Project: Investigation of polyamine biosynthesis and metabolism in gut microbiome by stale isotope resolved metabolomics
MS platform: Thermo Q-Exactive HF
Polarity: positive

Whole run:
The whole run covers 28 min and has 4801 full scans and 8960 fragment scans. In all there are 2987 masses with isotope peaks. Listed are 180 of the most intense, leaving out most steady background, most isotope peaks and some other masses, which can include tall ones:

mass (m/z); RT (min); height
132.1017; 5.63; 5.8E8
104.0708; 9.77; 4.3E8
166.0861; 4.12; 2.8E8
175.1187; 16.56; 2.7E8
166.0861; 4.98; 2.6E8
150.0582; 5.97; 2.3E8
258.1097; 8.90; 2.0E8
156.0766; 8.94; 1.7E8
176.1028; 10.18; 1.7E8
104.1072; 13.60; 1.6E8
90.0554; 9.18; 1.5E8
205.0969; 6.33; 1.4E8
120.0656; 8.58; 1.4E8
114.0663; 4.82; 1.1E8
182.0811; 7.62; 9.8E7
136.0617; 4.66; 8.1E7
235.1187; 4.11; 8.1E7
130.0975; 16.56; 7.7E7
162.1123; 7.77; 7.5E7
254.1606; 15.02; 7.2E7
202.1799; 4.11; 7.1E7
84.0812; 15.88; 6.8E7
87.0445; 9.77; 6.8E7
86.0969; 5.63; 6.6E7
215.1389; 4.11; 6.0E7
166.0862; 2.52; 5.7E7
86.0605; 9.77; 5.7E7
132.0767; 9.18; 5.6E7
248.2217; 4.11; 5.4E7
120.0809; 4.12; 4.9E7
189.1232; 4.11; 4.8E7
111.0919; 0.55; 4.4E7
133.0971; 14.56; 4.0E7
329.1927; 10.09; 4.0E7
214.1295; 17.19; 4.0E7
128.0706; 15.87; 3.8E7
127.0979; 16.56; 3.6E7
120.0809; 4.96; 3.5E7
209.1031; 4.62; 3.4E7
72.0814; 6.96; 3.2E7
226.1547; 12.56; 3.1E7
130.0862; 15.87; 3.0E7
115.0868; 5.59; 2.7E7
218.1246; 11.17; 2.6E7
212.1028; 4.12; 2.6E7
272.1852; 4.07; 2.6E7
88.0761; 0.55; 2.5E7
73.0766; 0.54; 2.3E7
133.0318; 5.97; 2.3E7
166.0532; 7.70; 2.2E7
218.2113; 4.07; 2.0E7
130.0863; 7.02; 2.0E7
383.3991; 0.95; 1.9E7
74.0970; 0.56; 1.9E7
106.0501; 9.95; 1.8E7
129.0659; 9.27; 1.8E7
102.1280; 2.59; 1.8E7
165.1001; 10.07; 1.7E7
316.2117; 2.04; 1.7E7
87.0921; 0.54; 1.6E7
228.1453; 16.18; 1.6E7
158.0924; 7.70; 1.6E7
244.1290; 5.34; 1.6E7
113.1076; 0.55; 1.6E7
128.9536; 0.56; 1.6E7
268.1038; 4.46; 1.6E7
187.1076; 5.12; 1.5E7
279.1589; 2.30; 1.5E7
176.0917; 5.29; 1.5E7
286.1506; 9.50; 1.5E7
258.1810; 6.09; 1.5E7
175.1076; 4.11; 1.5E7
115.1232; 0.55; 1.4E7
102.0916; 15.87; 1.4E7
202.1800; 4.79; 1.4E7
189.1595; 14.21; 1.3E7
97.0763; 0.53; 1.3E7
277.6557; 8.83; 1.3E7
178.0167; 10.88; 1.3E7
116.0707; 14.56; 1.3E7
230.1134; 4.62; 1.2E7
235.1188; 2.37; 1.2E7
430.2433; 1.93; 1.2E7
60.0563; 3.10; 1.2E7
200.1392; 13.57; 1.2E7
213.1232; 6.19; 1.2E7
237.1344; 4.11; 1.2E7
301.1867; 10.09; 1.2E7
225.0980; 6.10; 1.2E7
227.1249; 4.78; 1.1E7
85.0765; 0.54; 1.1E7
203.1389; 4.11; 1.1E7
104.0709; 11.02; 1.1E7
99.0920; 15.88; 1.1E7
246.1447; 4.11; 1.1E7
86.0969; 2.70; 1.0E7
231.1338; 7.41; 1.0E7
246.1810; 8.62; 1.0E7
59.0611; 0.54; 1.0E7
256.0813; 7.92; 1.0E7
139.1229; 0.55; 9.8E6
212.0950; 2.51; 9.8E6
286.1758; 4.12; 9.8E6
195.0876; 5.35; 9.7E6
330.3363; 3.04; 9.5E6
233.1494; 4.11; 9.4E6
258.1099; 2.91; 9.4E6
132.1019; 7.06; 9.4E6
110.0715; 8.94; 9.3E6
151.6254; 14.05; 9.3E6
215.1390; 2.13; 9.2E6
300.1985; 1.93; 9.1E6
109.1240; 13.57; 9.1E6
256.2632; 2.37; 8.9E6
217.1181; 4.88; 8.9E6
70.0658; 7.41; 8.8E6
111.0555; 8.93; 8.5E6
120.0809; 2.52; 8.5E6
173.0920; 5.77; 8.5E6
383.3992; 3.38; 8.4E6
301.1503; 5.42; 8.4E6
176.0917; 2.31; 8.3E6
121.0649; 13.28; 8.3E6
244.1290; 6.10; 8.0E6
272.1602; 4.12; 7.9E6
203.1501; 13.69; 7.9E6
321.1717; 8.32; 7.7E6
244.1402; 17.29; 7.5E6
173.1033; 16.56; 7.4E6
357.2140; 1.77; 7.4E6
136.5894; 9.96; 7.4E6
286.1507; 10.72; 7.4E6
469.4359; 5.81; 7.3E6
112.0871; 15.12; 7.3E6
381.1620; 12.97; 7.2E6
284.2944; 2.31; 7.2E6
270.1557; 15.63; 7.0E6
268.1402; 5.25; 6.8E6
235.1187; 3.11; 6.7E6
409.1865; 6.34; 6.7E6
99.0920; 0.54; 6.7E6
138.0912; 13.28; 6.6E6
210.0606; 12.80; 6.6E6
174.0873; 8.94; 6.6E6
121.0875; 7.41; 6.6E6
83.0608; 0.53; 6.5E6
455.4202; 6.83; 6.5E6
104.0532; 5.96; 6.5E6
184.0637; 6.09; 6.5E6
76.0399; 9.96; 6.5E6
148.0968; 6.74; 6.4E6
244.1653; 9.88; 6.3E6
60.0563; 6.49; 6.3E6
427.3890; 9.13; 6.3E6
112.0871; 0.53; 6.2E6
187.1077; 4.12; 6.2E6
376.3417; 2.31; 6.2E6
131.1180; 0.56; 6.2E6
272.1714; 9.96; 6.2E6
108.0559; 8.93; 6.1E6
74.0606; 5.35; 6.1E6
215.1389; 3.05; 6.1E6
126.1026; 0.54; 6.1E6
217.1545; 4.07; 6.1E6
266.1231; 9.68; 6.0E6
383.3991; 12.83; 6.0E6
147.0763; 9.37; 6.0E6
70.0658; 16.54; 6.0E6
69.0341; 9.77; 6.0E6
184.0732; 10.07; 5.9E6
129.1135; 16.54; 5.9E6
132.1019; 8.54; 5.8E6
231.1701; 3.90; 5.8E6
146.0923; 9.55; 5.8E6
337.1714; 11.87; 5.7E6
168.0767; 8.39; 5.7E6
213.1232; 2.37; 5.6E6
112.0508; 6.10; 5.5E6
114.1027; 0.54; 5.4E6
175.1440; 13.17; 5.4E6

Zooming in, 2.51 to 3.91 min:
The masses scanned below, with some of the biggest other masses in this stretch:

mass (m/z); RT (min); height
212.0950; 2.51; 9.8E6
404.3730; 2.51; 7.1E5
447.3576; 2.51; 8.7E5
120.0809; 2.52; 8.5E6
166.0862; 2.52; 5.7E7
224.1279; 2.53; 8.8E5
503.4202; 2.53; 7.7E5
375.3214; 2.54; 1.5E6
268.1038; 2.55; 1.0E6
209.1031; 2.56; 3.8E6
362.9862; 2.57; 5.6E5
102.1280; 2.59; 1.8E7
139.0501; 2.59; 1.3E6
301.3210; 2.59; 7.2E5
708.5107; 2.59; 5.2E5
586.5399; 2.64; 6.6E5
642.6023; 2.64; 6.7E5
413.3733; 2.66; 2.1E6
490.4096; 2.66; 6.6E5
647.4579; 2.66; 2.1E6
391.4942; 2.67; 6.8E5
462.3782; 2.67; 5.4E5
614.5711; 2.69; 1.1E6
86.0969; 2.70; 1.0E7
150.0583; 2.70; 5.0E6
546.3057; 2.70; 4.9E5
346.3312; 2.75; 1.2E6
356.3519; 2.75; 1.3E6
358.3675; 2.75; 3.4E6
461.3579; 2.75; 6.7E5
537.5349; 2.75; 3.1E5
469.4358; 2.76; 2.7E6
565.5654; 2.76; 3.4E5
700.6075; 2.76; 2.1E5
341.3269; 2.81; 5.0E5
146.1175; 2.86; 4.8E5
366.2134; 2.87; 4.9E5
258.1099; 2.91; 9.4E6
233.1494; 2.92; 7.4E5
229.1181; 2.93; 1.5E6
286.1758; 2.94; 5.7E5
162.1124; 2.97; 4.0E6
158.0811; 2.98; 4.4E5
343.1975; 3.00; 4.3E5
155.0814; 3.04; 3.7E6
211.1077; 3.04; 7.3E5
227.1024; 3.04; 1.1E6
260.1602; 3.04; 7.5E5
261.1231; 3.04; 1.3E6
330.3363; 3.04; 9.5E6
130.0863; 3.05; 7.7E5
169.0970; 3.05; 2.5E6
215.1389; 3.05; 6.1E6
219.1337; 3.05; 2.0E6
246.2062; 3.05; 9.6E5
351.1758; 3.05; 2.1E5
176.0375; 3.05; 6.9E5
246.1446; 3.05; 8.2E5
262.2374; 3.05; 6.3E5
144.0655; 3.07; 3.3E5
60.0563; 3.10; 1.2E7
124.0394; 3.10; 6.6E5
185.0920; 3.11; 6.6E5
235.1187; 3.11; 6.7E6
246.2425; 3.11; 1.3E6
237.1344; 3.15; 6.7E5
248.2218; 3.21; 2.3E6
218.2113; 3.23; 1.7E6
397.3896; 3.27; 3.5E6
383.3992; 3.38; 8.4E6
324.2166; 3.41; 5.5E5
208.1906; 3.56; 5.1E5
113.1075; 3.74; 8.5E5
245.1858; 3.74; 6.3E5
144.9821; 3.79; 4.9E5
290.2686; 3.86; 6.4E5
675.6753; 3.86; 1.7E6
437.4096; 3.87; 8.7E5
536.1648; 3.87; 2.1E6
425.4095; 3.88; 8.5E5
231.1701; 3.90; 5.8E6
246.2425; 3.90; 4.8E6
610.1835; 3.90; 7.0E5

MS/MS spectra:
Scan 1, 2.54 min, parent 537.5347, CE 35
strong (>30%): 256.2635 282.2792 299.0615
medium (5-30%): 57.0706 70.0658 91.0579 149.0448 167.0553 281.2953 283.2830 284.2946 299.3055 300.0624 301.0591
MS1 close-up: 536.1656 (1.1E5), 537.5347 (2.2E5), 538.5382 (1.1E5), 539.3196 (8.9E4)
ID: Tentative composition C34H69N2O2+. This spectrum alone may not be enough to confirm it. (p = 0.55).
Ranked candidates for C34H68N2O2 [M+H]+: N-[2-(hexadecanoylamino)ethyl]hexadecanamide, CCCCCCCCCCCCCCCC(=O)NCCNC(=O)CCCCCCCCCCCCCCC 33%; none of these 67%
Peak assignments: 299.3055: C18H39N2O+; 284.2946: C18H38NO+; 282.2792: C18H36NO+; 281.2953: C18H37N2+; 256.2635: C16H34NO+; 70.0658: C4H8N+; 57.0706: C4H9+

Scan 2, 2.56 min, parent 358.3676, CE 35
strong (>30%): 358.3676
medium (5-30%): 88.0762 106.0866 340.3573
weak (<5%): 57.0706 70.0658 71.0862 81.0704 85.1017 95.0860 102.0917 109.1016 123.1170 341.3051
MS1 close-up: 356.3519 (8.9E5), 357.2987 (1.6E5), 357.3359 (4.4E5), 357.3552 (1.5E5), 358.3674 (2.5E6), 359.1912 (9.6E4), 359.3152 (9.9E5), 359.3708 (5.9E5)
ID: Ion formula C22H48NO2+; adduct and structure open. (p = 1.00).
Peak assignments: 358.3676: C22H48NO2+ precursor; 340.3573: C22H46NO+ (loss of H2O); 123.1170: C9H15+; 109.1016: C8H13+; 95.0860: C7H11+; 85.1017: C6H13+; 81.0704: C6H9+; 71.0862: C5H11+; 57.0706: C4H9+

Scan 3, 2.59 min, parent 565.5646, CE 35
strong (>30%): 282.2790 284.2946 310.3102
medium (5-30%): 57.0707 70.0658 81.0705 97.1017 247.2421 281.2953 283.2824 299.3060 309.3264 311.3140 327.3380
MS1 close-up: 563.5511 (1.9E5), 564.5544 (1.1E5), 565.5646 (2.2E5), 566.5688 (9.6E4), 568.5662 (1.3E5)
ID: [M+H]+ of C36H72N2O2; a weak lead is N-[2-(hexadecanoylamino)ethyl]octadecanamide, CCCCCCCCCCCCCCCCCC(=O)NCCNC(=O)CCCCCCCCCCCCCCC or something close to it. A better scan would help confirm this. (p = 0.69).
Peak assignments: 327.3380: C20H43N2O+; 310.3102: C20H40NO+; 309.3264: C20H41N2+; 299.3060: C18H39N2O+; 284.2946: C18H38NO+; 282.2790: C18H36NO+; 281.2953: C18H37N2+; 247.2421: C18H31+; 97.1017: C7H13+; 81.0705: C6H9+; 70.0658: C4H8N+; 57.0707: C4H9+

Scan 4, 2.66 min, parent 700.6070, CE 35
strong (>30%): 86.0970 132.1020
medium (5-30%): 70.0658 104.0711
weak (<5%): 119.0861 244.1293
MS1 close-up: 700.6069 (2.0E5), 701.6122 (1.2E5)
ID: Level 4: C41H82NO7+.
Peak assignments: 132.1020: C6H14NO2+; 104.0711: C4H10NO2+; 86.0970: C5H12N+; 70.0658: C4H8N+

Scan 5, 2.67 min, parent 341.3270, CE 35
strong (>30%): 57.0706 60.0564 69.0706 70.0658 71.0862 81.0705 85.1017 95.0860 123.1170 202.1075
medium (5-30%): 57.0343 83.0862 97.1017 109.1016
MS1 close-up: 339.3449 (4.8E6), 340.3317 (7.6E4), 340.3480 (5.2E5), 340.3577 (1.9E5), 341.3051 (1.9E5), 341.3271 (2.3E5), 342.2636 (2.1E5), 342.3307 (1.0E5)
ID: Tentative composition C19H41N4O+. This spectrum alone may not be enough to confirm it. (p = 0.75) The spectrum may be mixed.
Ranked candidates for C19H40N4O [M+H]+: N-[4-(diaminomethylideneamino)butyl]tetradecanamide, CCCCCCCCCCCCCC(=O)NCCCCN=C(N)N 13%; none of these 87%
Peak assignments: 123.1170: C9H15+; 109.1016: C8H13+; 97.1017: C7H13+; 95.0860: C7H11+; 85.1017: C6H13+; 83.0862: C6H11+; 81.0705: C6H9+; 71.0862: C5H11+; 70.0658: C4H8N+; 69.0706: C5H9+; 57.0706: C4H9+; 57.0343: C3H5O+

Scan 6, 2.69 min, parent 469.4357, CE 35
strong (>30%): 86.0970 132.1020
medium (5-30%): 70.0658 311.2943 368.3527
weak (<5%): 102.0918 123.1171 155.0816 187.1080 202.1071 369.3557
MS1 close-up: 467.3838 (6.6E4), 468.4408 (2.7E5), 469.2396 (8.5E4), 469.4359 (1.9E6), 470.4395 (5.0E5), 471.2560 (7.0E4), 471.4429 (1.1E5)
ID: Tentative composition C28H57N2O3+. (p = 0.87). Class: Carboxylic acids and derivatives.
Peak assignments: 368.3527: C23H46NO2+; 311.2943: C20H39O2+; 132.1020: C6H14NO2+; 86.0970: C5H12N+; 70.0658: C4H8N+

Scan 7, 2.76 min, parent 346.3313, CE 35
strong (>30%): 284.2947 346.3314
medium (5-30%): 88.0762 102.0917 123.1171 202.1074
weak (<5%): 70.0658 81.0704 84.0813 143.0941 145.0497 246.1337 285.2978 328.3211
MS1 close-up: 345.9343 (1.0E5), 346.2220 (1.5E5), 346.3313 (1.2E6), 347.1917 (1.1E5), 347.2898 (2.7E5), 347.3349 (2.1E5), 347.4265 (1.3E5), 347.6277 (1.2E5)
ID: Ion formula C20H44NO3+; adduct and structure open. (p = 0.99).
Ranked candidates: 2-[2-(2-hydroxyethoxy)ethyl-tetradecylamino]ethanol, CCCCCCCCCCCCCCN(CCO)CCOCCO as [M+H]+ 25%; Glycol stearate, CCCCCCCCCCCCCCCCCC(=O)OCCO as [M+NH4]+ 3%; none of these 72%
Peak assignments: 346.3314: C20H44NO3+ precursor; 328.3211: C20H42NO2+ (loss of H2O); 284.2947: C18H38NO+ (loss of C2H6O2); 123.1171: C9H15+; 102.0917: C5H12NO+; 88.0762: C4H10NO+; 84.0813: C5H10N+; 81.0704: C6H9+; 70.0658: C4H8N+

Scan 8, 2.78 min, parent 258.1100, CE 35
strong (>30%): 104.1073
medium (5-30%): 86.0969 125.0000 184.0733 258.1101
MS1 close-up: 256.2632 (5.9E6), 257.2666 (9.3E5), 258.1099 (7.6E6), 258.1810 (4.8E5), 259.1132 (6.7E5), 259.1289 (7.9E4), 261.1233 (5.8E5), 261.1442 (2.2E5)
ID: C8H20NO6P, seen as [M+H]+. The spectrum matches Glycero-3-phosphocholine, C[N+](C)(C)CCOP(=O)([O-])OCC(O)CO (MSI level 2). No standard was run, so an isomer is possible. Belongs to Lipids and lipid-like molecules > Glycerophospholipids.
Peak assignments: 258.1101: C8H21NO6P+ precursor; 184.0733: C5H15NO4P+ (loss of C3H6O2); 125.0000: C2H6O4P+; 104.1073: C5H14NO+; 86.0969: C5H12N+

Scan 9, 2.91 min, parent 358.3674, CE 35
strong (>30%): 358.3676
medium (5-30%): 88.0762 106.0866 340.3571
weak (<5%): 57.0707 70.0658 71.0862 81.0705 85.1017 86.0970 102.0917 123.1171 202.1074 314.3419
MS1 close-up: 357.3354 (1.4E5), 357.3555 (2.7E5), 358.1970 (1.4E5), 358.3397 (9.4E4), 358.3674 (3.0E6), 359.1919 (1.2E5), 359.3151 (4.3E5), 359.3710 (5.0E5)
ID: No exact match. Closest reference: Lauryldiethanolamine, CCCCCCCCCCCCN(CCO)CCO ([M+H]+ 274.2741), shifted by +84.0939 (+C6H12). Formula C22H47NO2, [M+H]+. The link is tentative.
Peak assignments: 358.3676: C22H48NO2+ precursor; 340.3571: C22H46NO+ (loss of H2O); 314.3419: C20H44NO+ (loss of C2H4O); 106.0866: C4H12NO2+; 102.0917: C5H12NO+; 88.0762: C4H10NO+; 85.1017: C6H13+; 71.0862: C5H11+; 70.0658: C4H8N+; 57.0707: C4H9+

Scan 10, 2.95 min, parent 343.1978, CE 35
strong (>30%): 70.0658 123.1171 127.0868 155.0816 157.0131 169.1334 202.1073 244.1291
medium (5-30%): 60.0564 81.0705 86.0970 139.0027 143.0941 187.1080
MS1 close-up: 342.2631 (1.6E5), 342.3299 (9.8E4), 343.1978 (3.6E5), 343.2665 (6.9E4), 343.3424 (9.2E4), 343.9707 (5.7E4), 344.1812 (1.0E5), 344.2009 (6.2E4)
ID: Tentative composition C15H27N4O5+. (p = 0.51).
Peak assignments: 244.1291: C10H18N3O4+ (loss of C5H9NO); 202.1073: C9H16NO4+; 187.1080: C8H15N2O3+; 169.1334: C9H17N2O+; 157.0131: C6H5O5+; 155.0816: C7H11N2O2+; 127.0868: C6H11N2O+; 123.1171: C9H15+; 86.0970: C5H12N+; 81.0705: C6H9+; 70.0658: C4H8N+

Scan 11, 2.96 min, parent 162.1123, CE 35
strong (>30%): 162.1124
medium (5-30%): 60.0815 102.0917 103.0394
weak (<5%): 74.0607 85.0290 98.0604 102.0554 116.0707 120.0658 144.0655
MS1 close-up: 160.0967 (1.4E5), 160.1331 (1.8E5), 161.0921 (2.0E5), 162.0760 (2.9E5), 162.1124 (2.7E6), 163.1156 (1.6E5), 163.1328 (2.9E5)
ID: Ion formula C7H16NO3+; adduct and structure open. (p = 1.00).
Peak assignments: 162.1124: C7H16NO3+ precursor; 120.0658: C4H10NO3+ (loss of C3H6); 116.0707: C5H10NO2+ (loss of C2H6O); 103.0394: C4H7O3+ (loss of C3H9N); 102.0917: C5H12NO+ (loss of C2H4O2); 102.0554: C4H8NO2+ (loss of C3H8O); 98.0604: C5H8NO+; 85.0290: C4H5O2+; 74.0607: C3H8NO+ (loss of C4H8O2); 60.0815: C3H10N+

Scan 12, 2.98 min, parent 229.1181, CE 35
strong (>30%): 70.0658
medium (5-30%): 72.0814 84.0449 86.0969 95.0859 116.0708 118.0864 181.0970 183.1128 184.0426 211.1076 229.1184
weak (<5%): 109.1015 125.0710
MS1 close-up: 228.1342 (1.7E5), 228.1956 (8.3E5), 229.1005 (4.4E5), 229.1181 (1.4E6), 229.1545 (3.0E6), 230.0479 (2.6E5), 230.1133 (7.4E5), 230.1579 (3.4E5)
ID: Ion C10H17N2O4+, likely [M+H]+ of C10H16N2O4; structure open. (p = 0.93).
Peak assignments: 229.1184: C10H17N2O4+ precursor; 211.1076: C10H15N2O3+ (loss of H2O); 183.1128: C9H15N2O2+ (loss of CH2O2); 181.0970: C9H13N2O2+ (loss of CH4O2); 118.0864: C5H12NO2+; 116.0708: C5H10NO2+; 95.0859: C7H11+; 86.0969: C5H12N+; 84.0449: C4H6NO+; 72.0814: C4H10N+; 70.0658: C4H8N+

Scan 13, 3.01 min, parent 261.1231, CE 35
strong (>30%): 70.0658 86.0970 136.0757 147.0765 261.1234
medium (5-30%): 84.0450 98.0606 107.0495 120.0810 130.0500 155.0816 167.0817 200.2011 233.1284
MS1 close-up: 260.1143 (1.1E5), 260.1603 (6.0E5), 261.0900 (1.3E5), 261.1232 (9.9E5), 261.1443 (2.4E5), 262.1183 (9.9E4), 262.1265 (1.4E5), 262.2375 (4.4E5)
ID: Ion formula C14H17N2O3+; adduct and structure open. (p = 1.00). Class: Carboxylic acids and derivatives.
Peak assignments: 261.1234: C14H17N2O3+ precursor; 233.1284: C13H17N2O2+ (loss of CO); 167.0817: C8H11N2O2+ (loss of C6H6O); 155.0816: C7H11N2O2+; 147.0765: C5H11N2O3+; 136.0757: C8H10NO+; 130.0500: C5H8NO3+; 120.0810: C8H10N+; 107.0495: C7H7O+; 98.0606: C5H8NO+; 86.0970: C5H12N+; 84.0450: C4H6NO+; 70.0658: C4H8N+

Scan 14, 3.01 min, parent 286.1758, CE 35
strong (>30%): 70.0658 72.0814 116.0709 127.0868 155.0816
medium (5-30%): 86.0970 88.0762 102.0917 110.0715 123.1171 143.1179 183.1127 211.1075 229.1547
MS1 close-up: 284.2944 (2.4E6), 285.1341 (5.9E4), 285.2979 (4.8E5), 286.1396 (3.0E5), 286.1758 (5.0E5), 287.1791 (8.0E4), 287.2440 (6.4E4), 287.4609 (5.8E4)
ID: Ion C13H24N3O4+, likely [M+H]+ of C13H23N3O4; structure open. (p = 0.97).
Peak assignments: 229.1547: C11H21N2O3+ (loss of C2H3NO); 211.1075: C10H15N2O3+ (loss of C3H9NO); 183.1127: C9H15N2O2+; 155.0816: C7H11N2O2+; 143.1179: C7H15N2O+; 127.0868: C6H11N2O+; 123.1171: C9H15+; 116.0709: C5H10NO2+; 110.0715: C5H8N3+; 102.0917: C5H12NO+; 88.0762: C4H10NO+; 86.0970: C5H12N+; 72.0814: C4H10N+; 70.0658: C4H8N+

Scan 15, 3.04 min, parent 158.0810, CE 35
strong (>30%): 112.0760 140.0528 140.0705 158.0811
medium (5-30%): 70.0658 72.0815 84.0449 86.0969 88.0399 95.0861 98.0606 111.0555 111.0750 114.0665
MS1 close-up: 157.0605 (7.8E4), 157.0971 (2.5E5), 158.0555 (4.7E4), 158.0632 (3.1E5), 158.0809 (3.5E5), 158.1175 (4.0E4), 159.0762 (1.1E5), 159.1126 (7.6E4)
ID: Ion C7H12NO3+, likely [M+H]+ of C7H11NO3; structure open. (p = 0.86) The spectrum may be mixed.
Ranked candidates for C7H11NO3 [M+H]+: N-acetylproline, CC(=O)N1CCCC1C(=O)O 17%; none of these 83%
Peak assignments: 158.0811: C7H12NO3+ precursor; 140.0705: C7H10NO2+ (loss of H2O); 112.0760: C6H10NO+ (loss of CH2O2); 98.0606: C5H8NO+ (loss of C2H4O2); 88.0399: C3H6NO2+ (loss of C4H6O); 86.0969: C5H12N+ (loss of C2O3); 84.0449: C4H6NO+ (loss of C3H6O2); 72.0815: C4H10N+ (loss of C3H2O3); 70.0658: C4H8N+ (loss of C3H4O3)

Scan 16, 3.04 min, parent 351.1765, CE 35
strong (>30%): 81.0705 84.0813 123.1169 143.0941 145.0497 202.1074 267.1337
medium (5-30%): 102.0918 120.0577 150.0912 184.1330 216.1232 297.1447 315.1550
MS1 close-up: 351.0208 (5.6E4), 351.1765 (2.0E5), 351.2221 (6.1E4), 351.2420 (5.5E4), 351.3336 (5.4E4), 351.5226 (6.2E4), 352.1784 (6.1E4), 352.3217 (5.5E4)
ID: Tentative composition C14H27N2O8+. This spectrum alone may not be enough to confirm it. (p = 0.55) The spectrum may be mixed.
Peak assignments: 315.1550: C14H23N2O6+ (loss of 2 H2O); 297.1447: C14H21N2O5+ (loss of 3 H2O); 267.1337: C13H19N2O4+; 216.1232: C10H18NO4+; 202.1074: C9H16NO4+; 184.1330: C10H18NO2+; 150.0912: C9H12NO+; 145.0497: C6H9O4+; 123.1169: C9H15+; 120.0577: C8H8O+•; 102.0918: C5H12NO+; 84.0813: C5H10N+; 81.0705: C6H9+

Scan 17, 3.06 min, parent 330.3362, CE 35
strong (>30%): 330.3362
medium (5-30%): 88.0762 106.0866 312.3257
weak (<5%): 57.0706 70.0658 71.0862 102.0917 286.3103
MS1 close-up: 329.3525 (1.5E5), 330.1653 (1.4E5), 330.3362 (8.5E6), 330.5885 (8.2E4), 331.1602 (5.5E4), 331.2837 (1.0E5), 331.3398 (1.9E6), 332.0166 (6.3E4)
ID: Ion formula C20H44NO2+; adduct and structure open. (p = 1.00).
Peak assignments: 330.3362: C20H44NO2+ precursor; 286.3103: C18H40NO+ (loss of C2H4O); 71.0862: C5H11+; 57.0706: C4H9+

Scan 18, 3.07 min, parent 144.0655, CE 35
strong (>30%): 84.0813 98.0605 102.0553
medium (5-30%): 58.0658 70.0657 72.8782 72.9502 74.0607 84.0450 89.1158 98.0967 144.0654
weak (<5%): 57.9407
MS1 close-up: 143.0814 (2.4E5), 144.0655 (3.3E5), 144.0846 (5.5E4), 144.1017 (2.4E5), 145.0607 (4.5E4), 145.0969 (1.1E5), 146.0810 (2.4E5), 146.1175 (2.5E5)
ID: Ion formula C6H10NO3+; adduct and structure open. (p = 0.99).
Peak assignments: 144.0654: C6H10NO3+ precursor; 102.0553: C4H8NO2+ (loss of C2H2O); 98.0605: C5H8NO+ (loss of CH2O2); 84.0450: C4H6NO+ (loss of C2H4O2); 74.0607: C3H8NO+ (loss of C3H2O2); 70.0657: C4H8N+ (loss of C2H2O3); 58.0658: C3H8N+ (loss of C3H2O3)

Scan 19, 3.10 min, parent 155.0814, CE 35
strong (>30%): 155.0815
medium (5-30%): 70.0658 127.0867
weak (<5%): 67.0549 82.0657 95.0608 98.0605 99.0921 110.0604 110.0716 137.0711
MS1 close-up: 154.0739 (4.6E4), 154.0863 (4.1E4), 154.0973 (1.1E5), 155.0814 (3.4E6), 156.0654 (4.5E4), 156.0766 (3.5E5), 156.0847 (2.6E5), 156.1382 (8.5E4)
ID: Ion formula C7H11N2O2+; adduct and structure open. (p = 1.00). Class: Carboxylic acids and derivatives.
Peak assignments: 155.0815: C7H11N2O2+ precursor; 137.0711: C7H9N2O+ (loss of H2O); 127.0867: C6H11N2O+ (loss of CO); 110.0604: C6H8NO+ (loss of CH3NO); 99.0921: C5H11N2+ (loss of C2O2); 98.0605: C5H8NO+ (loss of C2H3NO); 95.0608: C5H7N2+ (loss of C2H4O2); 82.0657: C5H8N+ (loss of C2H3NO2); 70.0658: C4H8N+ (loss of C3H3NO2); 67.0549: C5H7+ (loss of C2H4N2O2)

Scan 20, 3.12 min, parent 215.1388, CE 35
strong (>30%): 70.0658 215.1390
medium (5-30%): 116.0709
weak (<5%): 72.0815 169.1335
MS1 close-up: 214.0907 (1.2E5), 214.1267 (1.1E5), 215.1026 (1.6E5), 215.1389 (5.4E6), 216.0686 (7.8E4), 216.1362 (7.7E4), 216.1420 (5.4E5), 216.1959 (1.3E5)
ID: [M+H]+, C10H18N2O3, CC(C)C(NC(=O)C1CCCN1)C(=O)O, H-Pro-Val-OH [level 2] No standard was run, so an isomer is possible.
Peak assignments: 215.1390: C10H19N2O3+ precursor; 169.1335: C9H17N2O+ (loss of CH2O2); 116.0709: C5H10NO2+ (loss of C5H9NO); 72.0815: C4H10N+ valine immonium; 70.0658: C4H8N+ pyrrolinium (proline/pyrrolidine immonium)

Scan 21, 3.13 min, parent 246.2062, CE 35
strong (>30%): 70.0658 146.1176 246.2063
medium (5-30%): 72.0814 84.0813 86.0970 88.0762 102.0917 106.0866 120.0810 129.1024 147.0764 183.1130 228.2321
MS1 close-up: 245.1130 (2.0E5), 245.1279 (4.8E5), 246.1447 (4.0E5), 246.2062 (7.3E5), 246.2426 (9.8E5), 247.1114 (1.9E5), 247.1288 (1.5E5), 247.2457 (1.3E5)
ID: Ion formula C13H28NO3+; adduct and structure open. (p = 0.99).
Peak assignments: 246.2063: C13H28NO3+ precursor; 146.1176: C7H16NO2+; 120.0810: C8H10N+; 106.0866: C4H12NO2+; 102.0917: C5H12NO+; 88.0762: C4H10NO+; 86.0970: C5H12N+; 84.0813: C5H10N+; 72.0814: C4H10N+; 70.0658: C4H8N+

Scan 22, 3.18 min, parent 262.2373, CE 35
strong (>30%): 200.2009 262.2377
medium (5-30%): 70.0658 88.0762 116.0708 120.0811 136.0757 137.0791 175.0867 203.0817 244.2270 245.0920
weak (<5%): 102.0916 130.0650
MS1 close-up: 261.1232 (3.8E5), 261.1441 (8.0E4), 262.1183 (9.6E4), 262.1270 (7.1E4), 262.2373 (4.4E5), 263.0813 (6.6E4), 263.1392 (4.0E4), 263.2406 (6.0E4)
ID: Ion formula C14H32NO3+; adduct and structure open. (p = 0.96).
Peak assignments: 262.2377: C14H32NO3+ precursor; 244.2270: C14H30NO2+ (loss of H2O); 200.2009: C12H26NO+ (loss of C2H6O2); 116.0708: C5H10NO2+; 102.0916: C5H12NO+; 88.0762: C4H10NO+; 70.0658: C4H8N+

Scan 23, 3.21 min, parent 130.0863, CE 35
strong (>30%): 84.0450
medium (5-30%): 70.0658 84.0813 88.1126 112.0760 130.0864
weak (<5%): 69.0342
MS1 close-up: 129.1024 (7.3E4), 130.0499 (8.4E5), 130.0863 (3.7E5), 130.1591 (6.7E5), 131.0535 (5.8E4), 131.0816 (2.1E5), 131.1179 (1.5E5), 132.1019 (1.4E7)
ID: Ion formula C6H12NO2+; adduct and structure open. (p = 1.00).
Ranked candidates for C6H11NO2 [M+H]+: vigabatrin, C=CC(N)CCC(=O)O 16%; 5-hydroxy-3-iminohexan-2-one, CC(=O)C(=N)CC(C)O 5%; none of these 79%
Peak assignments: 130.0864: C6H12NO2+ precursor; 112.0760: C6H10NO+ (loss of H2O); 84.0813: C5H10N+ (loss of CH2O2); 84.0450: C4H6NO+ (loss of C2H6O); 70.0658: C4H8N+ (loss of C2H4O2)

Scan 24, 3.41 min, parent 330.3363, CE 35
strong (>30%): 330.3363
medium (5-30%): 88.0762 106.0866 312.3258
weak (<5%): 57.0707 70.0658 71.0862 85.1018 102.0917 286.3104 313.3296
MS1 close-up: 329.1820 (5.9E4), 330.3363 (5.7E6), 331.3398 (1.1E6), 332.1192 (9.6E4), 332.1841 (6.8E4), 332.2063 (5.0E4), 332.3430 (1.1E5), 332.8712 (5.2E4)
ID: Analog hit: Lauryldiethanolamine | CCCCCCCCCCCCN(CCO)CCO | [M+H]+ | delta +56.0626 | +C4H8. That gives C20H43NO2 ([M+H]+). Most simply C4H8 more (longer chain), position undetermined. The link is tentative.
Peak assignments: 330.3363: C20H44NO2+ precursor; 312.3258: C20H42NO+ (loss of H2O); 286.3104: C18H40NO+ (loss of C2H4O); 106.0866: C4H12NO2+; 102.0917: C5H12NO+; 88.0762: C4H10NO+; 85.1018: C6H13+; 71.0862: C5H11+; 70.0658: C4H8N+; 57.0707: C4H9+

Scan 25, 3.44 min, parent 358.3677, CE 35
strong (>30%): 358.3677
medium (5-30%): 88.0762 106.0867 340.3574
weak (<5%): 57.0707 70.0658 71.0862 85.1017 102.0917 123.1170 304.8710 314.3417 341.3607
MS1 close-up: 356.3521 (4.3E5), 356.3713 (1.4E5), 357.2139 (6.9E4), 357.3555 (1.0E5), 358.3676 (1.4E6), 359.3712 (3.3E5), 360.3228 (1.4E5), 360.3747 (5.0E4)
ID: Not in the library, but it fragments like Lauryldiethanolamine (CCCCCCCCCCCCN(CCO)CCO) offset by +84.0939 = +C6H12. Likely C22H47NO2, observed as [M+H]+. Reads as C6H12 more (longer chain). Treat the relationship as a lead only.
Peak assignments: 358.3677: C22H48NO2+ precursor; 340.3574: C22H46NO+ (loss of H2O); 314.3417: C20H44NO+ (loss of C2H4O); 106.0867: C4H12NO2+; 102.0917: C5H12NO+; 88.0762: C4H10NO+; 85.1017: C6H13+; 71.0862: C5H11+; 70.0658: C4H8N+; 57.0707: C4H9+

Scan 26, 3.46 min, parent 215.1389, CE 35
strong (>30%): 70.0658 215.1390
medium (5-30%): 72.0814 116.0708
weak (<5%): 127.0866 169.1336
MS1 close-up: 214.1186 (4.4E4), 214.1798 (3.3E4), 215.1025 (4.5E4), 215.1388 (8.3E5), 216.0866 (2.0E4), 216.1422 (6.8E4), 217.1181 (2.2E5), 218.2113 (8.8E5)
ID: Level 3: C10H18N2O3 | [M+H]+ | H-Pro-Val-OH or isomer | CC(C)C(NC(=O)C1CCCN1)C(=O)O. (Carboxylic acids and derivatives).
Peak assignments: 215.1390: C10H19N2O3+ precursor; 169.1336: C9H17N2O+ (loss of CH2O2); 116.0708: C5H10NO2+ (loss of C5H9NO); 72.0814: C4H10N+; 70.0658: C4H8N+

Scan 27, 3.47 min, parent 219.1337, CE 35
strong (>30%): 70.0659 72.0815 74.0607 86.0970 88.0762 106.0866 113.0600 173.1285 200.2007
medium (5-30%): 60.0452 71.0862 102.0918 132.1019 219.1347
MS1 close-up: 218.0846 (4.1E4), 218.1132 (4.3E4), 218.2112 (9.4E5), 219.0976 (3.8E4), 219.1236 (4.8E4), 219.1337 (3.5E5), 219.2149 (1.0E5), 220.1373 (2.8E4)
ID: Ion C9H19N2O4+, likely [M+H]+ of C9H18N2O4; structure open. (p = 0.96). Class: Carboxylic acids and derivatives.
Peak assignments: 219.1347: C9H19N2O4+ precursor; 173.1285: C8H17N2O2+ (loss of CH2O2); 132.1019: C6H14NO2+ (loss of C3H5NO2); 113.0600: C6H9O2+; 106.0866: C4H12NO2+; 102.0918: C5H12NO+; 88.0762: C4H10NO+; 86.0970: C5H12N+; 74.0607: C3H8NO+; 72.0815: C4H10N+; 71.0862: C5H11+; 70.0659: C4H8N+; 60.0452: C2H6NO+

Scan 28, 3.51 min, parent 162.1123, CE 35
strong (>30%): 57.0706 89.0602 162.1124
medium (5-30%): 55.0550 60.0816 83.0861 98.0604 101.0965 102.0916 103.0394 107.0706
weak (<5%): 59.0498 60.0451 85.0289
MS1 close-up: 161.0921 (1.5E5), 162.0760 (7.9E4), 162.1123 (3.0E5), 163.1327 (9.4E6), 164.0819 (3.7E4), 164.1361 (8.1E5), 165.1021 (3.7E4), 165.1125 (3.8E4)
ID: Ion formula C7H16NO3+; adduct and structure open. (p = 1.00).
Peak assignments: 162.1124: C7H16NO3+ precursor; 107.0706: C4H11O3+ (loss of C3H5N); 103.0394: C4H7O3+ (loss of C3H9N); 102.0916: C5H12NO+ (loss of C2H4O2); 101.0965: C6H13O+ (loss of CH3NO2); 98.0604: C5H8NO+; 89.0602: C4H9O2+ (loss of C3H7NO); 85.0289: C4H5O2+; 83.0861: C6H11+ (loss of CH5NO3); 60.0816: C3H10N+; 60.0451: C2H6NO+; 59.0498: C3H7O+; 57.0706: C4H9+; 55.0550: C4H7+

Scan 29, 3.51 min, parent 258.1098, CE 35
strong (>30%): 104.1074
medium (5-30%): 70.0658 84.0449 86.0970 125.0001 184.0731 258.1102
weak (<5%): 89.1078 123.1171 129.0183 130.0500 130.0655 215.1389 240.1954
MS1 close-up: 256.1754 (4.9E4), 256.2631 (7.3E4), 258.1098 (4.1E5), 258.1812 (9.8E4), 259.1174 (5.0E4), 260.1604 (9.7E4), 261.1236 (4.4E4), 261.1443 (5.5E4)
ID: Ion formula C8H21NO6P+; adduct and structure open. (p = 1.00). Class: Glycerophospholipids.
Peak assignments: 258.1102: C8H21NO6P+ precursor; 184.0731: C5H15NO4P+ (loss of C3H6O2); 125.0001: C2H6O4P+; 104.1074: C5H14NO+; 86.0970: C5H12N+; 84.0449: C4H6NO+; 70.0658: C4H8N+

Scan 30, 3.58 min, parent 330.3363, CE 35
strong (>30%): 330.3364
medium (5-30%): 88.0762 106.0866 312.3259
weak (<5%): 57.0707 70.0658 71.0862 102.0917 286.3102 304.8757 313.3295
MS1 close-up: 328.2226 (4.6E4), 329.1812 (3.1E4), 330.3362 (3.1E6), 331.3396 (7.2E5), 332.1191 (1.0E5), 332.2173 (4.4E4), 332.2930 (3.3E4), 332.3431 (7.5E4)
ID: Level 3: related to the [M+H]+ ion of Lauryldiethanolamine, CCCCCCCCCCCCN(CCO)CCO, with +C4H8 (+56.0626 Da). Ion C20H44NO2+, neutral C20H43NO2. Most simply C4H8 more (longer chain), position undetermined. Treat the relationship as a lead only.
Peak assignments: 330.3364: C20H44NO2+ precursor; 312.3259: C20H42NO+ (loss of H2O); 286.3102: C18H40NO+ (loss of C2H4O); 106.0866: C4H12NO2+; 102.0917: C5H12NO+; 88.0762: C4H10NO+; 71.0862: C5H11+; 70.0658: C4H8N+; 57.0707: C4H9+

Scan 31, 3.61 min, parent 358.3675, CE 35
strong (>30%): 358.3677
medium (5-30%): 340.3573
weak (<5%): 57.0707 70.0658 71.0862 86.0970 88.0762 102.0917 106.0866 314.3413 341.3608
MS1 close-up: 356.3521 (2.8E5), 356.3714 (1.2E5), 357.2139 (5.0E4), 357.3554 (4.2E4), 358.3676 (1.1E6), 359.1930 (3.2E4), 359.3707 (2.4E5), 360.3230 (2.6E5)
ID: Level 3: related to the [M+H]+ ion of Lauryldiethanolamine, CCCCCCCCCCCCN(CCO)CCO, with +C6H12 (+84.0939 Da). Formula C22H47NO2, [M+H]+. Reads as C6H12 more (longer chain). The link is tentative.
Peak assignments: 358.3677: C22H48NO2+ precursor; 340.3573: C22H46NO+ (loss of H2O); 106.0866: C4H12NO2+; 102.0917: C5H12NO+; 88.0762: C4H10NO+; 71.0862: C5H11+; 70.0658: C4H8N+; 57.0707: C4H9+

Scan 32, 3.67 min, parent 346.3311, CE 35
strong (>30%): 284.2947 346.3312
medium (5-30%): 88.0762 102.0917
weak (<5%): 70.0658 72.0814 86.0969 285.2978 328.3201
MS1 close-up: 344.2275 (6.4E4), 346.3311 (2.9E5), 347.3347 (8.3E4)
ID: [M+H]+ of C20H43NO3; a weak lead is 2-[2-(2-hydroxyethoxy)ethyl-tetradecylamino]ethanol, CCCCCCCCCCCCCCN(CCO)CCOCCO or something close to it. (p = 0.52).
Peak assignments: 346.3312: C20H44NO3+ precursor; 284.2947: C18H38NO+ (loss of C2H6O2); 102.0917: C5H12NO+; 88.0762: C4H10NO+; 86.0969: C5H12N+; 72.0814: C4H10N+

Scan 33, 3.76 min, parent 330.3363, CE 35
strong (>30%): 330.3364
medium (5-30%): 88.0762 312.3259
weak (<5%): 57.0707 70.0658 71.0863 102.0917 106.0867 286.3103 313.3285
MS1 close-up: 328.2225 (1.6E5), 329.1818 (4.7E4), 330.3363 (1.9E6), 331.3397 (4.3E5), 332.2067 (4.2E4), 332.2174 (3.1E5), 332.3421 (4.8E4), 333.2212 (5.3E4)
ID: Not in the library, but it fragments like Lauryldiethanolamine (CCCCCCCCCCCCN(CCO)CCO) offset by +56.0626 = +C4H8. So [M+H]+ of C20H43NO2. Reads as C4H8 more (longer chain). Treat the relationship as a lead only.
Peak assignments: 330.3364: C20H44NO2+ precursor; 312.3259: C20H42NO+ (loss of H2O); 286.3103: C18H40NO+ (loss of C2H4O); 106.0867: C4H12NO2+; 102.0917: C5H12NO+; 88.0762: C4H10NO+; 71.0863: C5H11+; 70.0658: C4H8N+; 57.0707: C4H9+

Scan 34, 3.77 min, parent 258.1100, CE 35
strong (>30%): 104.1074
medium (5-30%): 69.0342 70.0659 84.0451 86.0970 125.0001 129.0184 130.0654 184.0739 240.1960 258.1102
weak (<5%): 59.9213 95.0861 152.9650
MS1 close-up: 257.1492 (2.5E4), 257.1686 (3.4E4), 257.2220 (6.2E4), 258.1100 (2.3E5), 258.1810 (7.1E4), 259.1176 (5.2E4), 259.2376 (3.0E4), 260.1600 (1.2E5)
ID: Ion formula C8H21NO6P+; adduct and structure open. (p = 1.00). Class: Glycerophospholipids.
Peak assignments: 258.1102: C8H21NO6P+ precursor; 184.0739: C5H15NO4P+ (loss of C3H6O2); 125.0001: C2H6O4P+; 104.1074: C5H14NO+; 86.0970: C5H12N+; 84.0451: C4H6NO+; 70.0659: C4H8N+; 69.0342: C4H5O+

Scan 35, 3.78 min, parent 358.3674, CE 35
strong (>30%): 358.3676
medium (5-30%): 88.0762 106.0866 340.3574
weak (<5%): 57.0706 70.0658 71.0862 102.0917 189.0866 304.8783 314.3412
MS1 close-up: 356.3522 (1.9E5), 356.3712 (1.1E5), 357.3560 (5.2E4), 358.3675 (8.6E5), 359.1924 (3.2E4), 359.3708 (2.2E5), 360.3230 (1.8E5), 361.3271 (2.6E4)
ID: Level 3: related to the [M+H]+ ion of Lauryldiethanolamine, CCCCCCCCCCCCN(CCO)CCO, with +C6H12 (+84.0939 Da). Ion C22H48NO2+, neutral C22H47NO2. The scaffold is a hypothesis.
Peak assignments: 358.3676: C22H48NO2+ precursor; 340.3574: C22H46NO+ (loss of H2O); 106.0866: C4H12NO2+; 102.0917: C5H12NO+; 88.0762: C4H10NO+; 71.0862: C5H11+; 70.0658: C4H8N+; 57.0706: C4H9+

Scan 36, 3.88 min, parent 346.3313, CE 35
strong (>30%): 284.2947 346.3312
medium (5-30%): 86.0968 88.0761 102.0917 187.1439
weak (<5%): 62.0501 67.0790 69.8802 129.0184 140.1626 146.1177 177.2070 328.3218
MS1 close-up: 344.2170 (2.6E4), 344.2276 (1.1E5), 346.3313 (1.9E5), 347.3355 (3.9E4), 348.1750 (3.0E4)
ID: Ion formula C20H44NO3+; adduct and structure open. (p = 0.93).
Ranked candidates for C20H43NO3 [M+H]+: 2-[2-(2-hydroxyethoxy)ethyl-tetradecylamino]ethanol, CCCCCCCCCCCCCCN(CCO)CCOCCO 4%; 3-[2-hydroxyhexadecyl(methyl)amino]propane-1,2-diol, CCCCCCCCCCCCCCC(O)CN(C)CC(O)CO 3%; 7-[[bis(2-hydroxyethyl)amino]methyl]pentadecan-7-ol, CCCCCCCCC(O)(CCCCCC)CN(CCO)CCO 3%; none of these 90%
Peak assignments: 346.3312: C20H44NO3+ precursor; 328.3218: C20H42NO2+ (loss of H2O); 284.2947: C18H38NO+ (loss of C2H6O2); 146.1177: C7H16NO2+; 102.0917: C5H12NO+; 88.0761: C4H10NO+; 86.0968: C5H12N+

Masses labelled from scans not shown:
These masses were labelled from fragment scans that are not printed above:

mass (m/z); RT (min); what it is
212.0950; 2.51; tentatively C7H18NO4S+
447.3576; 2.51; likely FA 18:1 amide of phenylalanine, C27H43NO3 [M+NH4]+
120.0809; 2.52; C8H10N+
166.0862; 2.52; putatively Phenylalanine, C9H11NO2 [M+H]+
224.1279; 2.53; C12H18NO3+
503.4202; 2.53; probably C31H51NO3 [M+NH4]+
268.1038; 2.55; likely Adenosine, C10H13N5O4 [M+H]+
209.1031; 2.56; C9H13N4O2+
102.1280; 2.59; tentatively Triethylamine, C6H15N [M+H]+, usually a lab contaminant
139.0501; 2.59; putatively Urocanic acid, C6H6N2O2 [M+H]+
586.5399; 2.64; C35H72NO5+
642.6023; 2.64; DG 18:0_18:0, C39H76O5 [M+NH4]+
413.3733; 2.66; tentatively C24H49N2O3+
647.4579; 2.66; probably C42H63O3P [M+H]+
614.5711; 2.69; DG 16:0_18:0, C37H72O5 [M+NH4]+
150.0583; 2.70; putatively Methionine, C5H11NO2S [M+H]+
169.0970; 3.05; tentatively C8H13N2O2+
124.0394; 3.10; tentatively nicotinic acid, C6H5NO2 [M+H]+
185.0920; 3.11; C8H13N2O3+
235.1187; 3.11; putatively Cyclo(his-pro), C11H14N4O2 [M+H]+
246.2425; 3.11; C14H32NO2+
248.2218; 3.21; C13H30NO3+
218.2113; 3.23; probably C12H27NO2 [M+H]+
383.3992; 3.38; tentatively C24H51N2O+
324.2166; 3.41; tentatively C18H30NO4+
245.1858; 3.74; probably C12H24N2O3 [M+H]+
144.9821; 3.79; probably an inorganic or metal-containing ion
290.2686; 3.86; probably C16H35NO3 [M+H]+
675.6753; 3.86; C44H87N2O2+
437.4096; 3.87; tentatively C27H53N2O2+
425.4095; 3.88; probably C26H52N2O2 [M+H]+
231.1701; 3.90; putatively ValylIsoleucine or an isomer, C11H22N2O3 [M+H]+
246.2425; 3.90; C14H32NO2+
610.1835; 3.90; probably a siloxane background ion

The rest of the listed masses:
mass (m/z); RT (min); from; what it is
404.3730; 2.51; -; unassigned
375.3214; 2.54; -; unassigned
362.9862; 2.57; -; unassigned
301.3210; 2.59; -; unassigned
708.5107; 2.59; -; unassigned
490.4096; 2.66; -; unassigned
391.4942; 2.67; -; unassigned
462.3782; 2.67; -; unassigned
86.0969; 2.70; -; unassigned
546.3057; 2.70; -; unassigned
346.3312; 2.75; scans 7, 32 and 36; tentatively 2-[2-(2-hydroxyethoxy)ethyl-tetradecylamino]ethanol or an isomer, C20H43NO3 [M+H]+, usually a lab contaminant
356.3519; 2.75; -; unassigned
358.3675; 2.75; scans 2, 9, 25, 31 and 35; probably C22H47NO2 [M+H]+
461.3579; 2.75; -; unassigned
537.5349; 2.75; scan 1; tentatively C34H69N2O2+
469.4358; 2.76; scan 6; tentatively C28H57N2O3+
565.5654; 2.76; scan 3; tentatively N-[2-(hexadecanoylamino)ethyl]octadecanamide or an isomer, C36H72N2O2 [M+H]+, usually a lab contaminant
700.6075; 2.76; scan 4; C41H82NO7+
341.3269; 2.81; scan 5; tentatively C19H41N4O+ (the spectrum may be mixed)
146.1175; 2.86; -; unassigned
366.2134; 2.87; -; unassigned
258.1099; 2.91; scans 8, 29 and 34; putatively Glycero-3-phosphocholine, C8H20NO6P [M+H]+
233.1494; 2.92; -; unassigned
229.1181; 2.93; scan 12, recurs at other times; probably C10H16N2O4 [M+H]+ (perhaps background, or a peak's tail)
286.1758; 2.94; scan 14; probably C13H23N3O4 [M+H]+
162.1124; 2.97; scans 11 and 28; C7H16NO3+
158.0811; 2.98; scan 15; probably C7H11NO3 [M+H]+ (the spectrum may be mixed)
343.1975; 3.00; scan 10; tentatively C15H27N4O5+
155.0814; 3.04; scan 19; C7H11N2O2+
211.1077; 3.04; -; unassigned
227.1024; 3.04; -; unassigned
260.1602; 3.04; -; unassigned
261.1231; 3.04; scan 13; C14H17N2O3+
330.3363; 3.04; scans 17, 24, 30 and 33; probably C20H43NO2 [M+H]+
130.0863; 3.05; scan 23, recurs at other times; C6H12NO2+ (perhaps background, or a peak's tail)
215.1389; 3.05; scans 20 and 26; putatively H-Pro-Val-OH, C10H18N2O3 [M+H]+
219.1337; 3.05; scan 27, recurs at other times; probably C9H18N2O4 [M+H]+ (perhaps background, or a peak's tail)
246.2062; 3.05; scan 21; C13H28NO3+
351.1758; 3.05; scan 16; tentatively C14H27N2O8+ (the spectrum may be mixed)
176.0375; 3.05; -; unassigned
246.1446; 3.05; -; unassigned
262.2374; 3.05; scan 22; C14H32NO3+
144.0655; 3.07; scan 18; C6H10NO3+
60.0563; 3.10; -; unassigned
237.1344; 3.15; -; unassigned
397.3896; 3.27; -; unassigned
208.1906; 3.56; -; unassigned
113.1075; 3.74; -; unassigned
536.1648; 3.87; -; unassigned